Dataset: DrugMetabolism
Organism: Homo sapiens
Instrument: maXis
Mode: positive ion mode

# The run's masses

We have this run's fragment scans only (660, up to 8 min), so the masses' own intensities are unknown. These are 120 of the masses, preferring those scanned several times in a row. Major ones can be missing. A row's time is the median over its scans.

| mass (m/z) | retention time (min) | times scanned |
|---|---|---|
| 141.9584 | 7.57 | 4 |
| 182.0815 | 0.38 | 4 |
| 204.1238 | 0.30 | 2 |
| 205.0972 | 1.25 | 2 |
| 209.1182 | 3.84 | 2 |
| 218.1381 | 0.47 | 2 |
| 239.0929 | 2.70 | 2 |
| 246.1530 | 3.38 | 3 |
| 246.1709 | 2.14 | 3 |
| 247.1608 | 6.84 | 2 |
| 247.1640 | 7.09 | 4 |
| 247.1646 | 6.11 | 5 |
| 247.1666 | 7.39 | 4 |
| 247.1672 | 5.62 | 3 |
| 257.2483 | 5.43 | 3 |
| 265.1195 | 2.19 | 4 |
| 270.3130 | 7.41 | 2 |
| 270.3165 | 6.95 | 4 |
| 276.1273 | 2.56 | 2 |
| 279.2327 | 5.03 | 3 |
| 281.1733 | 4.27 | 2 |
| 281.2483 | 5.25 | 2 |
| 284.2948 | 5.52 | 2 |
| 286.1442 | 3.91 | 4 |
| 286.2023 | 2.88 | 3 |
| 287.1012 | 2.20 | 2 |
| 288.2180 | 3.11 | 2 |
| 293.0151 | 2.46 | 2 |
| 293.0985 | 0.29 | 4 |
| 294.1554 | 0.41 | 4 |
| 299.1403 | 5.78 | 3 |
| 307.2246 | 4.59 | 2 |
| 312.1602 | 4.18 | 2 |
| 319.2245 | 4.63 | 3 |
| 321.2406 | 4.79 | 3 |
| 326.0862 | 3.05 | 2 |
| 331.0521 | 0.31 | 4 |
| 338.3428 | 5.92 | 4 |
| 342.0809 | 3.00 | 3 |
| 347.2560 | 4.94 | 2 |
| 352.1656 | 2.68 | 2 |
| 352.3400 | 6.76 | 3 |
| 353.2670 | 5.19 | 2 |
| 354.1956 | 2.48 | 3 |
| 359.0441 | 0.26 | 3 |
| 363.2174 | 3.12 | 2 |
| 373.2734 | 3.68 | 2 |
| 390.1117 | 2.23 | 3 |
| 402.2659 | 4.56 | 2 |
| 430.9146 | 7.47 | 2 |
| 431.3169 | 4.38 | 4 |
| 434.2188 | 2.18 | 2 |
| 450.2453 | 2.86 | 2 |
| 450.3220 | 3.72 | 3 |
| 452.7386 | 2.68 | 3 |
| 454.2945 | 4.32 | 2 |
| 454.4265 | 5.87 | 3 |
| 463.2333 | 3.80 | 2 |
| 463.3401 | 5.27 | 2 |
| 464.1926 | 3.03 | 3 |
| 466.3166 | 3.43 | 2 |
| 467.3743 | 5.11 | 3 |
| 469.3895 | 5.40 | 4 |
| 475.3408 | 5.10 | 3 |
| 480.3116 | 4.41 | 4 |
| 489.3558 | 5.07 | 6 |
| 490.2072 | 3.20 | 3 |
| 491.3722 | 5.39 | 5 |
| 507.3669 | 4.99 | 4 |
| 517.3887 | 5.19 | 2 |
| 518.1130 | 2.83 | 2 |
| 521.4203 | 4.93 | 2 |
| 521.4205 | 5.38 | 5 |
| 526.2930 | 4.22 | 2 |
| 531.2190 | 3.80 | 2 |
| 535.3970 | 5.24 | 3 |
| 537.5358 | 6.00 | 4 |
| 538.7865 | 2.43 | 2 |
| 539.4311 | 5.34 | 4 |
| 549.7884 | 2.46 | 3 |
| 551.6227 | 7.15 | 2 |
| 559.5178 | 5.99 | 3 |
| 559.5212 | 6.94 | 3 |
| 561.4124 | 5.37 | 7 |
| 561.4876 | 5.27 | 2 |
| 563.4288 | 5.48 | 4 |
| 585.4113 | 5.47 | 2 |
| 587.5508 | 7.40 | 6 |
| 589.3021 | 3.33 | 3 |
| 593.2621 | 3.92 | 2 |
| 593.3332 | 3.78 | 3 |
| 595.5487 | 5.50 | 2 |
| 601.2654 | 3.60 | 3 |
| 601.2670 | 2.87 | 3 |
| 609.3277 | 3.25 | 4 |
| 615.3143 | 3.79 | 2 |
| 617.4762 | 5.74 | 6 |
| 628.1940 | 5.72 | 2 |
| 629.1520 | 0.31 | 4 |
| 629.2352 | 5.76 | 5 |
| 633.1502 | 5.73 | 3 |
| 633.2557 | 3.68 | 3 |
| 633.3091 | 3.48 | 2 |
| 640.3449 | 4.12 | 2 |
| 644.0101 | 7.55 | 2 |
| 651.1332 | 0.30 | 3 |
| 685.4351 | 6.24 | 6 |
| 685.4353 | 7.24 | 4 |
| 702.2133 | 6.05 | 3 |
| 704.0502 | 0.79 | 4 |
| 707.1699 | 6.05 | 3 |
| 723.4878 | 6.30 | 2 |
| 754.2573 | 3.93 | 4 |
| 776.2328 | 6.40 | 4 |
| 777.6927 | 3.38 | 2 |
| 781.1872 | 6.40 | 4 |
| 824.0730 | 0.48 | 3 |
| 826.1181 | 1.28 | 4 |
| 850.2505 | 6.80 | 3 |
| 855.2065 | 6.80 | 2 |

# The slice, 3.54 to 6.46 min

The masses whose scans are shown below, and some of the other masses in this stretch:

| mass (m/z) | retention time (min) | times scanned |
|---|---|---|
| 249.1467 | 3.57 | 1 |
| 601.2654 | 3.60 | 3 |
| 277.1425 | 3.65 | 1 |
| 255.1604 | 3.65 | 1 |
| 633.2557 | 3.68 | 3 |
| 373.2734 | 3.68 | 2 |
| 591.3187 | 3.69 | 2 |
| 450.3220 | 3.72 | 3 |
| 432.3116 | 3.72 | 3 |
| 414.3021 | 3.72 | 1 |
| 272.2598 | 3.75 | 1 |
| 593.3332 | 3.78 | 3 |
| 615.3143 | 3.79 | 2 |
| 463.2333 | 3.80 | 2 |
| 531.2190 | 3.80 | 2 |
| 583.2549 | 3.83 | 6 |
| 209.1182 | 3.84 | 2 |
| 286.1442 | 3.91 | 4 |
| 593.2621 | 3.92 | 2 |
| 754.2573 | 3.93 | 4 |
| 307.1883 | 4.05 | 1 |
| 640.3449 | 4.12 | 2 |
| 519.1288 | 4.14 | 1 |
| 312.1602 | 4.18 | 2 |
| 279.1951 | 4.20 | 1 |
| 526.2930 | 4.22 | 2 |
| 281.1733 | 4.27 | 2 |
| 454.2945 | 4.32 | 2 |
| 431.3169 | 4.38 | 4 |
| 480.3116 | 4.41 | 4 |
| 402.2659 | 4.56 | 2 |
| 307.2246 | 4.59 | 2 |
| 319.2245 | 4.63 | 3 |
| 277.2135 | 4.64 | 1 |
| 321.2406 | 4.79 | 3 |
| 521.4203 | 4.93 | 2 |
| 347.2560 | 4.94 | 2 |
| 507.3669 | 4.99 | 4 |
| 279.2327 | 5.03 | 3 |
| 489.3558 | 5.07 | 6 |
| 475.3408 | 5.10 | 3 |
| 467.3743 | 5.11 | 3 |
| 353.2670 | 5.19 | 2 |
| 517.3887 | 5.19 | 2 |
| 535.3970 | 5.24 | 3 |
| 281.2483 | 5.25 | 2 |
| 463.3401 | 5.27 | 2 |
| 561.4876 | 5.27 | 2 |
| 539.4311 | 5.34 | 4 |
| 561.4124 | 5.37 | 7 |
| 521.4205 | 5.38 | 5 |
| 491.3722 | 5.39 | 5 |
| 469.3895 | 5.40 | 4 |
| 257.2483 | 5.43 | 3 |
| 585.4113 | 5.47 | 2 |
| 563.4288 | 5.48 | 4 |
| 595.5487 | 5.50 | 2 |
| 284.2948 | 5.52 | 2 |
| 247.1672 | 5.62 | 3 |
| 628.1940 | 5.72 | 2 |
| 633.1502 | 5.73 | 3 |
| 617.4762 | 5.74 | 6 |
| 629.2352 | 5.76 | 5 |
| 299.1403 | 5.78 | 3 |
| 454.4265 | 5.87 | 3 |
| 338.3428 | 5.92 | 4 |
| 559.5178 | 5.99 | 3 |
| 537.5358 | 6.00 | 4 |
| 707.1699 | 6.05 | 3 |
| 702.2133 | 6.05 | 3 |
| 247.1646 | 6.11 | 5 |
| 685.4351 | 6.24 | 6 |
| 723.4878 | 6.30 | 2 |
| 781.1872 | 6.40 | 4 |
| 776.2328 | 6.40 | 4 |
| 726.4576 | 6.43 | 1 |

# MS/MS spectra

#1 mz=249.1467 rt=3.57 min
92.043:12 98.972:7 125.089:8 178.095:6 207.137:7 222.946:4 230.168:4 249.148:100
Ion formula C13H22NaO3+; adduct and structure open. This ion alone may not settle the call.

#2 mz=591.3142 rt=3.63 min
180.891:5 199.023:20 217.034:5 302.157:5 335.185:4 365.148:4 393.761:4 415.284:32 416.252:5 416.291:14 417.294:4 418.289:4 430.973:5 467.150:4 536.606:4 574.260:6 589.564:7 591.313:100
Tentative composition C30H48NaO10+. Confidence 0.77. Likely class: Steroids and steroid derivatives.
Ranked candidates for C30H48O10 [M+Na]+: hyodeoxycholate 6-O-(beta-glucuronate), CC(CCC(=O)O)C1CCC2C3CC(OC4OC(C(=O)O)C(O)C(O)C4O)C4CC(O)CCC4(C)C3CCC12C (14%); chenodeoxycholoyl-24-O-(beta-glucuronate), CC(CCC(=O)OC1OC(C(=O)O)C(O)C(O)C1O)C1CCC2C3C(O)CC4CC(O)CCC4(C)C3CCC12C (6%); hyodeoxycholoyl-24-O-(beta-glucuronate), CC(CCC(=O)OC1OC(C(=O)O)C(O)C(O)C1O)C1CCC2C3CC(O)C4CC(O)CCC4(C)C3CCC12C (4%); deoxycholoyl-24-O-(beta-glucuronate), CC(CCC(=O)OC1OC(C(=O)O)C(O)C(O)C1O)C1CCC2C3CCC4CC(O)CCC4(C)C3CC(O)C12C (3%); none of these (73%)
Fragment ions: m/z 217.034 C8H9O7+; m/z 591.313 precursor

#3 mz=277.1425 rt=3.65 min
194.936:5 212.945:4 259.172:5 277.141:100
Tentative composition C16H21O4+. This scan alone may not settle the call.

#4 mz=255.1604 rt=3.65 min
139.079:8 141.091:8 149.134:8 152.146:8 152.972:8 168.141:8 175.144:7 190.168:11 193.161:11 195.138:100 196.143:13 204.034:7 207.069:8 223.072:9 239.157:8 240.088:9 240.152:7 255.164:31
C14H23O4+; most likely C14H22O4 as [M+H]+. No structure assigned. This scan alone may not settle the call. Confidence 0.84.
Fragment ions: m/z 141.091 C8H13O2+; m/z 149.134 C11H17+; m/z 195.138 C12H19O2+ (C2H4O2 lost)

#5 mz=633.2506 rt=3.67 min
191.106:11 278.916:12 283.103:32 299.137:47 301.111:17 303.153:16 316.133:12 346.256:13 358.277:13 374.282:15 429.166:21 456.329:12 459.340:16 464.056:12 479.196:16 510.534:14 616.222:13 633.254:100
Tentative composition C33H37N4O9+. The call may need more than this one scan. Confidence 0.58.
Fragment ions: m/z 191.106 C12H15O2+; m/z 616.222 C33H34N3O9+ (NH3 lost); m/z 633.254 precursor

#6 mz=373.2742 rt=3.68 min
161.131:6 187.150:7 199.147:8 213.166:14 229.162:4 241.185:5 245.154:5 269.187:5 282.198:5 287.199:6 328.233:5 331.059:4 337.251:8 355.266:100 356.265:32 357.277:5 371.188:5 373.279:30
C24H37O3+; most likely C24H36O3 as [M+H]+. No structure assigned. Confidence 0.79.
Fragment ions: m/z 161.131 C12H17+; m/z 187.150 C14H19+; m/z 199.147 C15H19+; m/z 213.166 C16H21+; m/z 245.154 C16H21O2+; m/z 269.187 C19H25O+; m/z 287.199 C19H27O2+ (C5H10O lost); m/z 337.251 C24H33O+ (2 H2O lost); m/z 355.266 C24H35O2+ (H2O lost)

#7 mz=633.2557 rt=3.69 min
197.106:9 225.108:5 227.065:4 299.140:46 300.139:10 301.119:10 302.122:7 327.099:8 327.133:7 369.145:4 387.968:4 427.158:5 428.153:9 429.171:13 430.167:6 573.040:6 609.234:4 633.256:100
Tentative composition C33H37N4O9+. The call may need more than this one scan. Confidence 0.67.
Fragment ions: m/z 197.106 C13H13N2+; m/z 225.108 C7H17N2O6+; m/z 227.065 C9H11N2O5+; m/z 427.158 C21H23N4O6+; m/z 429.171 C27H25O5+; m/z 430.167 C26H24NO5+; m/z 633.256 precursor

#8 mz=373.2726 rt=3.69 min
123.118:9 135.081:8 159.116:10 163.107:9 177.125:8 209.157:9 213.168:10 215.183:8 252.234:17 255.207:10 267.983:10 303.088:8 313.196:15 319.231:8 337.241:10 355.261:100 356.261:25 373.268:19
Tentative composition C24H37O3+. Confidence 0.80.
Fragment ions: m/z 123.118 C9H15+; m/z 135.081 C9H11O+; m/z 159.116 C12H15+; m/z 355.261 C24H35O2+ (H2O lost)

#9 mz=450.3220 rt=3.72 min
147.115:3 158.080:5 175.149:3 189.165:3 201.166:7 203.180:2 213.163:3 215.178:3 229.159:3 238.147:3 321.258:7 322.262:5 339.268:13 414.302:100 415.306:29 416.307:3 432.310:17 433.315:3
Level 2: Glycoursodeoxycholic acid | C26H43NO5 | [M+H]+ | CC(CCC(O)=NCC(=O)O)C1CCC2C3C(O)CC4CC(O)CCC4(C)C3CCC12C The spectrum does not separate it from Glycohyodeoxycholic acid (CC(CCC(=O)NCC(=O)O)C1CCC2C3CC(O)C4CC(O)CCC4(C)C3CCC12C).
Fragment ions: m/z 147.115 C11H15+; m/z 158.080 C7H12NO3+; m/z 175.149 C13H19+; m/z 189.165 C14H21+; m/z 213.163 C16H21+; m/z 215.178 C16H23+; m/z 229.159 C16H21O+; m/z 321.258 C24H33+; m/z 339.268 C24H35O+; m/z 414.302 C26H40NO3+ (2 H2O lost); m/z 432.310 C26H42NO4+ (H2O lost)

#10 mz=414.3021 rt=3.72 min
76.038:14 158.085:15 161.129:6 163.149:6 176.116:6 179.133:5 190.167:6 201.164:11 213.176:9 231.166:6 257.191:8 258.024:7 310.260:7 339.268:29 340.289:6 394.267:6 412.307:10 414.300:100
Tentative composition C26H40NO3+. Possibly formed in the source.

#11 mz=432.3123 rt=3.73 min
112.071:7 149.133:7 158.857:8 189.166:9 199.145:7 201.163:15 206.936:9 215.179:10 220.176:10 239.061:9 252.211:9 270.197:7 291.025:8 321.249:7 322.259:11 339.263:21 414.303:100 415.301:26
Comes out with scan 9, and the two masses fit one molecule, C26H43NO5, as [M+H]+ there and [M+H-H2O]+ here. The ion is then C26H42NO4+.
Fragment ions: m/z 149.133 C11H17+; m/z 201.163 C15H21+; m/z 215.179 C16H23+; m/z 414.303 C26H40NO3+ (H2O lost)

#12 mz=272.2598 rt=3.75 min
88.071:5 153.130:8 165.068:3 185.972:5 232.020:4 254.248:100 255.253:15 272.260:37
C16H34NO2+; most likely C16H33NO2 as [M+H]+. No structure assigned. Confidence 0.78.
Ranked candidates for C16H33NO2 [M+H]+: CCCCCCCCCCCCN1CCOC(O)C1 (in silico) (11%); none of these (89%)
Fragment ions: m/z 254.248 C16H32NO+ (H2O lost); m/z 272.260 precursor

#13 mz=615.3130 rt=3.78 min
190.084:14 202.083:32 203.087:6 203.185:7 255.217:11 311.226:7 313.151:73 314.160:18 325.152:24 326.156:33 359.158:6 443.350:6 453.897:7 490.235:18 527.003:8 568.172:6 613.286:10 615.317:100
C33H44N4NaO6+; most likely C33H44N4O6 as [M+Na]+. No structure assigned. This ion alone may not settle the call. Confidence 0.80.
Fragment ions: m/z 203.185 C9H23N4O+; m/z 615.317 precursor

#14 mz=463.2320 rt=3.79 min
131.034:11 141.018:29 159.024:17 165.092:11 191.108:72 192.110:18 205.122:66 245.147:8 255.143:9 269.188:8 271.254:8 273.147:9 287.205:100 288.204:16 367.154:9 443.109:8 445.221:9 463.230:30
Ion formula C25H35O8+; adduct and structure open. Confidence 0.97.
Fragment ions: m/z 131.034 C5H7O4+; m/z 141.018 C6H5O4+; m/z 165.092 C10H13O2+; m/z 191.108 C12H15O2+; m/z 205.122 C13H17O2+; m/z 255.143 C10H23O7+; m/z 269.188 C19H25O+; m/z 273.147 C17H21O3+; m/z 367.154 C22H23O5+; m/z 445.221 C25H33O7+ (H2O lost); m/z 463.230 precursor

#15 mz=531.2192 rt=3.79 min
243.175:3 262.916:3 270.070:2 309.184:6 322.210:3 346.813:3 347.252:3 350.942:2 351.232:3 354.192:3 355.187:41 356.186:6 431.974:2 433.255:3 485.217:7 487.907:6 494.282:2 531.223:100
Tentative composition C26H36NaO10+. Confidence 0.55.
Fragment ions: m/z 243.175 C17H23O+; m/z 355.187 C20H28NaO4+; m/z 485.217 C25H34NaO8+ (CH2O2 lost); m/z 531.223 precursor

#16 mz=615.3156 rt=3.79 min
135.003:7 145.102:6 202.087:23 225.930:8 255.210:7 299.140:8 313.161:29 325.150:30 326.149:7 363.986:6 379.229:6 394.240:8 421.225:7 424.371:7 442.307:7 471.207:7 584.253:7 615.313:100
[M+Na]+ of C33H44N4O6; best candidate, uncertain: Urobilinogen, CCC1=C(C)C(Cc2[nH]c(Cc3[nH]c(CC4NC(=O)C(C)=C4CC)c(C)c3CCC(=O)O)c(CCC(=O)O)c2C)NC1=O. Confidence 0.60. Likely class: Tetrapyrroles and derivatives. This scan alone may not settle the call.
Ranked candidates for C33H44N4O6 [M+Na]+: Urobilinogen, CCC1=C(C)C(Cc2[nH]c(Cc3[nH]c(CC4NC(=O)C(C)=C4CC)c(C)c3CCC(=O)O)c(CCC(=O)O)c2C)NC1=O (60%); CCC1=C(C)C(Cc2[nH]c(Cc3[nH]c(CC4NC(=O)C(CC)=C4C)c(C)c3CCC(=O)O)c(CCC(=O)O)c2C)NC1=O (8%); none of these (32%)
Fragment ions: m/z 135.003 C2H3N2O5+; m/z 145.102 C11H13+; m/z 202.087 C12H12NO2+; m/z 615.313 precursor

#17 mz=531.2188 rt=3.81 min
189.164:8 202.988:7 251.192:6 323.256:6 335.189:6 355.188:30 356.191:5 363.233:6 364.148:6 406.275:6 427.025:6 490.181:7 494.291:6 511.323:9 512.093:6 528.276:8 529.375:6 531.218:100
Tentative composition C26H36NaO10+.

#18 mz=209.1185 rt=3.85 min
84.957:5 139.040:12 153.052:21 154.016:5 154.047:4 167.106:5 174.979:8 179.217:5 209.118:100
Ion formula C12H17O3+; adduct and structure open. This scan alone may not settle the call.

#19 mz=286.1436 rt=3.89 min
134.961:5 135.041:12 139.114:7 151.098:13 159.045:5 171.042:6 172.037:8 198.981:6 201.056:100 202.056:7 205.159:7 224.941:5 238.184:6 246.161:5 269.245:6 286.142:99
[M+H]+ of C17H19NO3; best candidate, uncertain: Piperine, O=C(C=CC=Cc1ccc2c(c1)OCO2)N1CCCCC1. This scan alone may not settle the call. Confidence 0.54.
Ranked candidates for C17H19NO3 [M+H]+: Piperine, O=C(C=CC=Cc1ccc2c(c1)OCO2)N1CCCCC1 (54%); none of these (46%)
Fragment ions: m/z 159.045 C10H7O2+; m/z 201.056 C12H9O3+ (C5H11N lost); m/z 286.142 precursor

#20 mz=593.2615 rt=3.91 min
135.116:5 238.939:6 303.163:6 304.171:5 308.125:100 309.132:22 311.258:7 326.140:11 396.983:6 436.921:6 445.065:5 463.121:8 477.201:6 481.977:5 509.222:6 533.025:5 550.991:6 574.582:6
Appears at about the same time as scan 19, and together they fit one molecule, C17H19NO3, as [M+H]+ there and [2M+Na]+ here. That would make the ion C34H38N2NaO6+.
Fragment ions: m/z 326.140 C19H20NO4+; m/z 463.121 C26H20N2NaO5+

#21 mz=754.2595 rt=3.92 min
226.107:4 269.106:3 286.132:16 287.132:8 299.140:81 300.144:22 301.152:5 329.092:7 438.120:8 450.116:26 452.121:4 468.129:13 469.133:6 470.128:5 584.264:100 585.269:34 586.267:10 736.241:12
Ranked ion formulas (unconfirmed): C34H44NO18+ 0.09. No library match.

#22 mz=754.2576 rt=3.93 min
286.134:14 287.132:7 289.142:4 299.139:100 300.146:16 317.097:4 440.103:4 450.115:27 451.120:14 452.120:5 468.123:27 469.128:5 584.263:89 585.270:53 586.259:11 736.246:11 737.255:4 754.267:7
Losses from the precursor: H2O to 736.246. Ranked ion formulas (unconfirmed): C34H44NO18+ 0.36; C40H40N3O12+ 0.09. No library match.

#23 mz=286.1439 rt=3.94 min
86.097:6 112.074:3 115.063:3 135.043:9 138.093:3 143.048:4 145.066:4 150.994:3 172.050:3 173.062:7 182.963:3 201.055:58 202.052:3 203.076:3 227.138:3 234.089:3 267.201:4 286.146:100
Likely Piperine, O=C(C=CC=Cc1ccc2c(c1)OCO2)N1CCCCC1 (C17H19NO3, [M+H]+). Confidence 0.86. Likely class: Benzodioxoles.
Ranked candidates for C17H19NO3 [M+H]+: Piperine, O=C(C=CC=Cc1ccc2c(c1)OCO2)N1CCCCC1 (86%); none of these (14%)
Fragment ions: m/z 86.097 C5H12N+ (*N1CCCCC1); m/z 135.043 C8H7O2+; m/z 143.048 C10H7O+; m/z 145.066 C10H9O+; m/z 201.055 C12H9O3+ (*C(=O)C=CC=Cc1ccc2c(c1)OCO2); m/z 202.052 C11H8NO3+ (C6H12 lost); m/z 234.089 C16H12NO+; m/z 286.146 precursor

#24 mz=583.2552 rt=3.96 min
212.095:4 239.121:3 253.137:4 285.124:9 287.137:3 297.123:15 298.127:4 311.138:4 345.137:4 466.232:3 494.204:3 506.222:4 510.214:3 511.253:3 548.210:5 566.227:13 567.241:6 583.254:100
Tentative composition C33H35N4O6+. Confidence 0.55.
Fragment ions: m/z 239.121 C8H19N2O6+; m/z 253.137 C9H21N2O6+; m/z 285.124 C16H17N2O3+; m/z 297.123 C17H17N2O3+; m/z 311.138 C18H19N2O3+; m/z 494.204 C30H28N3O4+ (C3H7NO2 lost); m/z 566.227 C33H32N3O6+ (NH3 lost); m/z 583.254 precursor

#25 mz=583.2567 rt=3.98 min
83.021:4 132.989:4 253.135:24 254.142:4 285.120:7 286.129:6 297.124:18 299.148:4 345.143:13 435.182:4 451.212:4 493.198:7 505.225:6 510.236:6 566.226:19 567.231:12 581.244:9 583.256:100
Tentative composition C33H35N4O6+. This scan alone may not settle the call. Confidence 0.76.
Ranked candidates for C33H34N4O6 [M+H]+: C=Cc1c(C=C2NC(=O)C(CCC(=O)O)=C2C)[nH]c(C=c2[nH]c(=CC3=NC(=O)C(CCC(=O)O)=C3C)c(C)c2C=C)c1C (12%); C=CC1=C(C)C(=O)NC1=Cc1[nH]c(C=c2[nH]c(=CC3=NC(=O)C(C)=C3C=C)c(C)c2CCC(=O)O)c(CCC(=O)O)c1C (5%); none of these (83%)
Fragment ions: m/z 132.989 C2HN2O5+; m/z 253.135 C16H17N2O+; m/z 286.129 C13H20NO6+; m/z 345.143 C18H21N2O5+; m/z 505.225 C31H29N4O3+ (C2H6O3 lost); m/z 510.236 C31H32N3O4+ (C2H3NO2 lost); m/z 566.226 C33H32N3O6+ (NH3 lost); m/z 583.256 precursor

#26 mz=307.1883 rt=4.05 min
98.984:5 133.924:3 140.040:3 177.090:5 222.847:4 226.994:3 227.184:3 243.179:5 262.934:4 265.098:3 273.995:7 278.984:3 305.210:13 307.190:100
Tentative composition C18H27O4+. This scan alone may not settle the call.

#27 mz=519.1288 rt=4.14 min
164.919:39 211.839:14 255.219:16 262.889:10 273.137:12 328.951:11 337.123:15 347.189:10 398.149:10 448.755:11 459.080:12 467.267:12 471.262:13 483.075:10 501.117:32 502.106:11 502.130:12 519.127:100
Losses from the precursor: H2O to 501.117. Formula: undetermined. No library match.

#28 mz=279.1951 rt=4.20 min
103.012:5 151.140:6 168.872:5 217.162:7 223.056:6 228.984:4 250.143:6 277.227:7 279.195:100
Tentative composition C15H28NaO3+. This ion alone may not settle the call.

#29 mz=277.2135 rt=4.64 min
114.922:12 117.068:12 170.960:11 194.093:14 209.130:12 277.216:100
Tentative composition C18H29O2+. This scan alone may not settle the call.

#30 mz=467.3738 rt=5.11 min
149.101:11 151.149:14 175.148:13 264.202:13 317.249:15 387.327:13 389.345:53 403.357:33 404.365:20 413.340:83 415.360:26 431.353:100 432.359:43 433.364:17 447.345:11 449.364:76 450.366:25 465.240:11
Tentative composition C28H51O5+. Confidence 0.68.
Fragment ions: m/z 151.149 C11H19+; m/z 175.148 C13H19+; m/z 387.327 C26H43O2+; m/z 389.345 C26H45O2+ (C2H6O3 lost); m/z 403.357 C27H47O2+ (CH2O2 + H2O lost); m/z 413.340 C28H45O2+ (3 H2O lost); m/z 431.353 C28H47O3+ (2 H2O lost); m/z 449.364 C28H49O4+ (H2O lost)

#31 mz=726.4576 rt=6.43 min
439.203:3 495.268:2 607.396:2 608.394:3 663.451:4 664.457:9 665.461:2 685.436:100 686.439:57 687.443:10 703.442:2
Ranked ion formulas (unconfirmed): C42H64NO9+ 0.14. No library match.

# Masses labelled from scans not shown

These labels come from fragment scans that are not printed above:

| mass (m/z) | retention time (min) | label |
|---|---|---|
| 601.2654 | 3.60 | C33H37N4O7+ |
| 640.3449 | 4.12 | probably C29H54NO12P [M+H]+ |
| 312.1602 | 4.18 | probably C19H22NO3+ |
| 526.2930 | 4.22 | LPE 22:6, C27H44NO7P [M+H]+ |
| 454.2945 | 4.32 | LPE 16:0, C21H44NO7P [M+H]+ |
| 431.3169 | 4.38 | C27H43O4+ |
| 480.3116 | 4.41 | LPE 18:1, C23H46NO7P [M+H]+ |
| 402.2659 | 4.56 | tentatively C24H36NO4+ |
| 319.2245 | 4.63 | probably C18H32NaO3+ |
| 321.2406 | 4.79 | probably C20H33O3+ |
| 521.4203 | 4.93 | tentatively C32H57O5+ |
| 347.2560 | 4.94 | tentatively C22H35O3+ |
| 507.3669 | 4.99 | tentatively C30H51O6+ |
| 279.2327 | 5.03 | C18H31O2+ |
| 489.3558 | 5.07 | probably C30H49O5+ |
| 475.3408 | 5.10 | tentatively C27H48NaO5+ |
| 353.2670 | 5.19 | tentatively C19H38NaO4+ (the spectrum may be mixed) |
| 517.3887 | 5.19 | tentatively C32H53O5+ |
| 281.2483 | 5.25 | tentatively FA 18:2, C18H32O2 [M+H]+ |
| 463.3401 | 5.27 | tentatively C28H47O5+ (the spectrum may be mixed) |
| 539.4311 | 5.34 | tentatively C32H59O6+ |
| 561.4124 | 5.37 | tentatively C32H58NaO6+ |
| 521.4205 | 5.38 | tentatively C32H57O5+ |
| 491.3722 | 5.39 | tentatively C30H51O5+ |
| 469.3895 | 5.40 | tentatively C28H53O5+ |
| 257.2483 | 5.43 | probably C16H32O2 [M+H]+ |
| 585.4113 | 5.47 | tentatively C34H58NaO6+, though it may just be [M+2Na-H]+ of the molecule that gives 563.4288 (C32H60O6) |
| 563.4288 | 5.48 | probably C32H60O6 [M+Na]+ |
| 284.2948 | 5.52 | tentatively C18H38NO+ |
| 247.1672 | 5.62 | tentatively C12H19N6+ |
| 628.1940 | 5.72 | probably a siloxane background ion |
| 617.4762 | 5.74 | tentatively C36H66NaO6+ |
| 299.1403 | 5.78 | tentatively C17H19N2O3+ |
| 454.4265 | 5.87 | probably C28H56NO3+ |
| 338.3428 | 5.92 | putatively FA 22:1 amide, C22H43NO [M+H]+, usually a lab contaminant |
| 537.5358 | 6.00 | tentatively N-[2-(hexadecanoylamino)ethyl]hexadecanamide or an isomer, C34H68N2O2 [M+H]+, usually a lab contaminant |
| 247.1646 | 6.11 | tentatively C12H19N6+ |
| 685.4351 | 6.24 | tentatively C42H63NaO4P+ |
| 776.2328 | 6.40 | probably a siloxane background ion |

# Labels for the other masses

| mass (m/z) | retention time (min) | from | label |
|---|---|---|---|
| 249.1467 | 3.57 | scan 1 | probably C13H22NaO3+ |
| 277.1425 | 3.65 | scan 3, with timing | tentatively C16H21O4+, though it may just be [M+Na]+ of the molecule that gives 255.1604 (C14H22O4) |
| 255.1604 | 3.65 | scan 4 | probably C14H22O4 [M+H]+ |
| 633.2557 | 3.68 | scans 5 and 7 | tentatively C33H37N4O9+ |
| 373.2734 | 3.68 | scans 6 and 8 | probably C24H36O3 [M+H]+ |
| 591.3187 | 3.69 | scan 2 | tentatively C30H48NaO10+ |
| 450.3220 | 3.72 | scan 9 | putatively Glycoursodeoxycholic acid or an isomer, C26H43NO5 [M+H]+ |
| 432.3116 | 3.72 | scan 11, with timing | probably [M+H-H2O]+ of the molecule that gives 450.3220 (putatively Glycoursodeoxycholic acid or an isomer) |
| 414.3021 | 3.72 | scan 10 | tentatively C26H40NO3+ |
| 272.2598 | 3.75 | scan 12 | probably C16H33NO2 [M+H]+ |
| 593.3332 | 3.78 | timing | probably [M+H]+ of the molecule that gives 615.3143 (tentatively Urobilinogen) |
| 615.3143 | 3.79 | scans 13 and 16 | tentatively Urobilinogen, C33H44N4O6 [M+Na]+ |
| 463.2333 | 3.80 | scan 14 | C25H35O8+ |
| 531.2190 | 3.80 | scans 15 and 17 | tentatively C26H36NaO10+ |
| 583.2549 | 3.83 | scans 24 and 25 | tentatively C33H35N4O6+ |
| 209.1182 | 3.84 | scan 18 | probably C12H17O3+ |
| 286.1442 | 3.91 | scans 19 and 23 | likely Piperine, C17H19NO3 [M+H]+ |
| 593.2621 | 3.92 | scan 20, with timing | probably [2M+Na]+ of the molecule that gives 286.1442 (likely Piperine) |
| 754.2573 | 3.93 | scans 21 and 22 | unknown |
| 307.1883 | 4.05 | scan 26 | tentatively C18H27O4+ |
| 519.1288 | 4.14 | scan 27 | unknown |
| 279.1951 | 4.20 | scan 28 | tentatively C15H28NaO3+ |
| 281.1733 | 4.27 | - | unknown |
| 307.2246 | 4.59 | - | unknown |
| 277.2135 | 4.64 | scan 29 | tentatively C18H29O2+ |
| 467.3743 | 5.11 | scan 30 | tentatively C28H51O5+ |
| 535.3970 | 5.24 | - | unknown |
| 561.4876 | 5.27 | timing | probably [2M+H]+ of the molecule that gives 281.2483 (tentatively FA 18:2) |
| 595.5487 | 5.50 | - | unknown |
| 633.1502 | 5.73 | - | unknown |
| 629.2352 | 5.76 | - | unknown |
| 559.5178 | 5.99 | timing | probably [M+Na]+ of the molecule that gives 537.5358 (tentatively N-[2-(hexadecanoylamino)ethyl]hexadecanamide or an isomer), usually a lab contaminant |
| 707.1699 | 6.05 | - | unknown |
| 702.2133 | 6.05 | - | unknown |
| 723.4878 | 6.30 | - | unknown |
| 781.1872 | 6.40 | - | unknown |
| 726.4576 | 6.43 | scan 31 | unknown |

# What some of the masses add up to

- At 3.72 min, 2 masses probably come from one molecule, putatively Glycoursodeoxycholic acid or an isomer (C26H43NO5): 450.3220 [M+H]+ and 432.3116 [M+H-H2O]+.
- At 3.79 min, 2 masses probably come from one molecule, tentatively Urobilinogen (C33H44N4O6): 615.3143 [M+Na]+ and 593.3332 [M+H]+.
- At 3.91 min, 2 masses probably come from one molecule, likely Piperine (C17H19NO3): 286.1442 [M+H]+ and 593.2621 [2M+Na]+.
- At 5.25 min, 2 masses probably come from one molecule, tentatively FA 18:2 (C18H32O2): 281.2483 [M+H]+ and 561.4876 [2M+H]+.
- At 6.00 min, 2 masses probably come from one molecule, tentatively N-[2-(hexadecanoylamino)ethyl]hexadecanamide or an isomer (C34H68N2O2), usually a lab contaminant: 537.5358 [M+H]+ and 559.5178 [M+Na]+.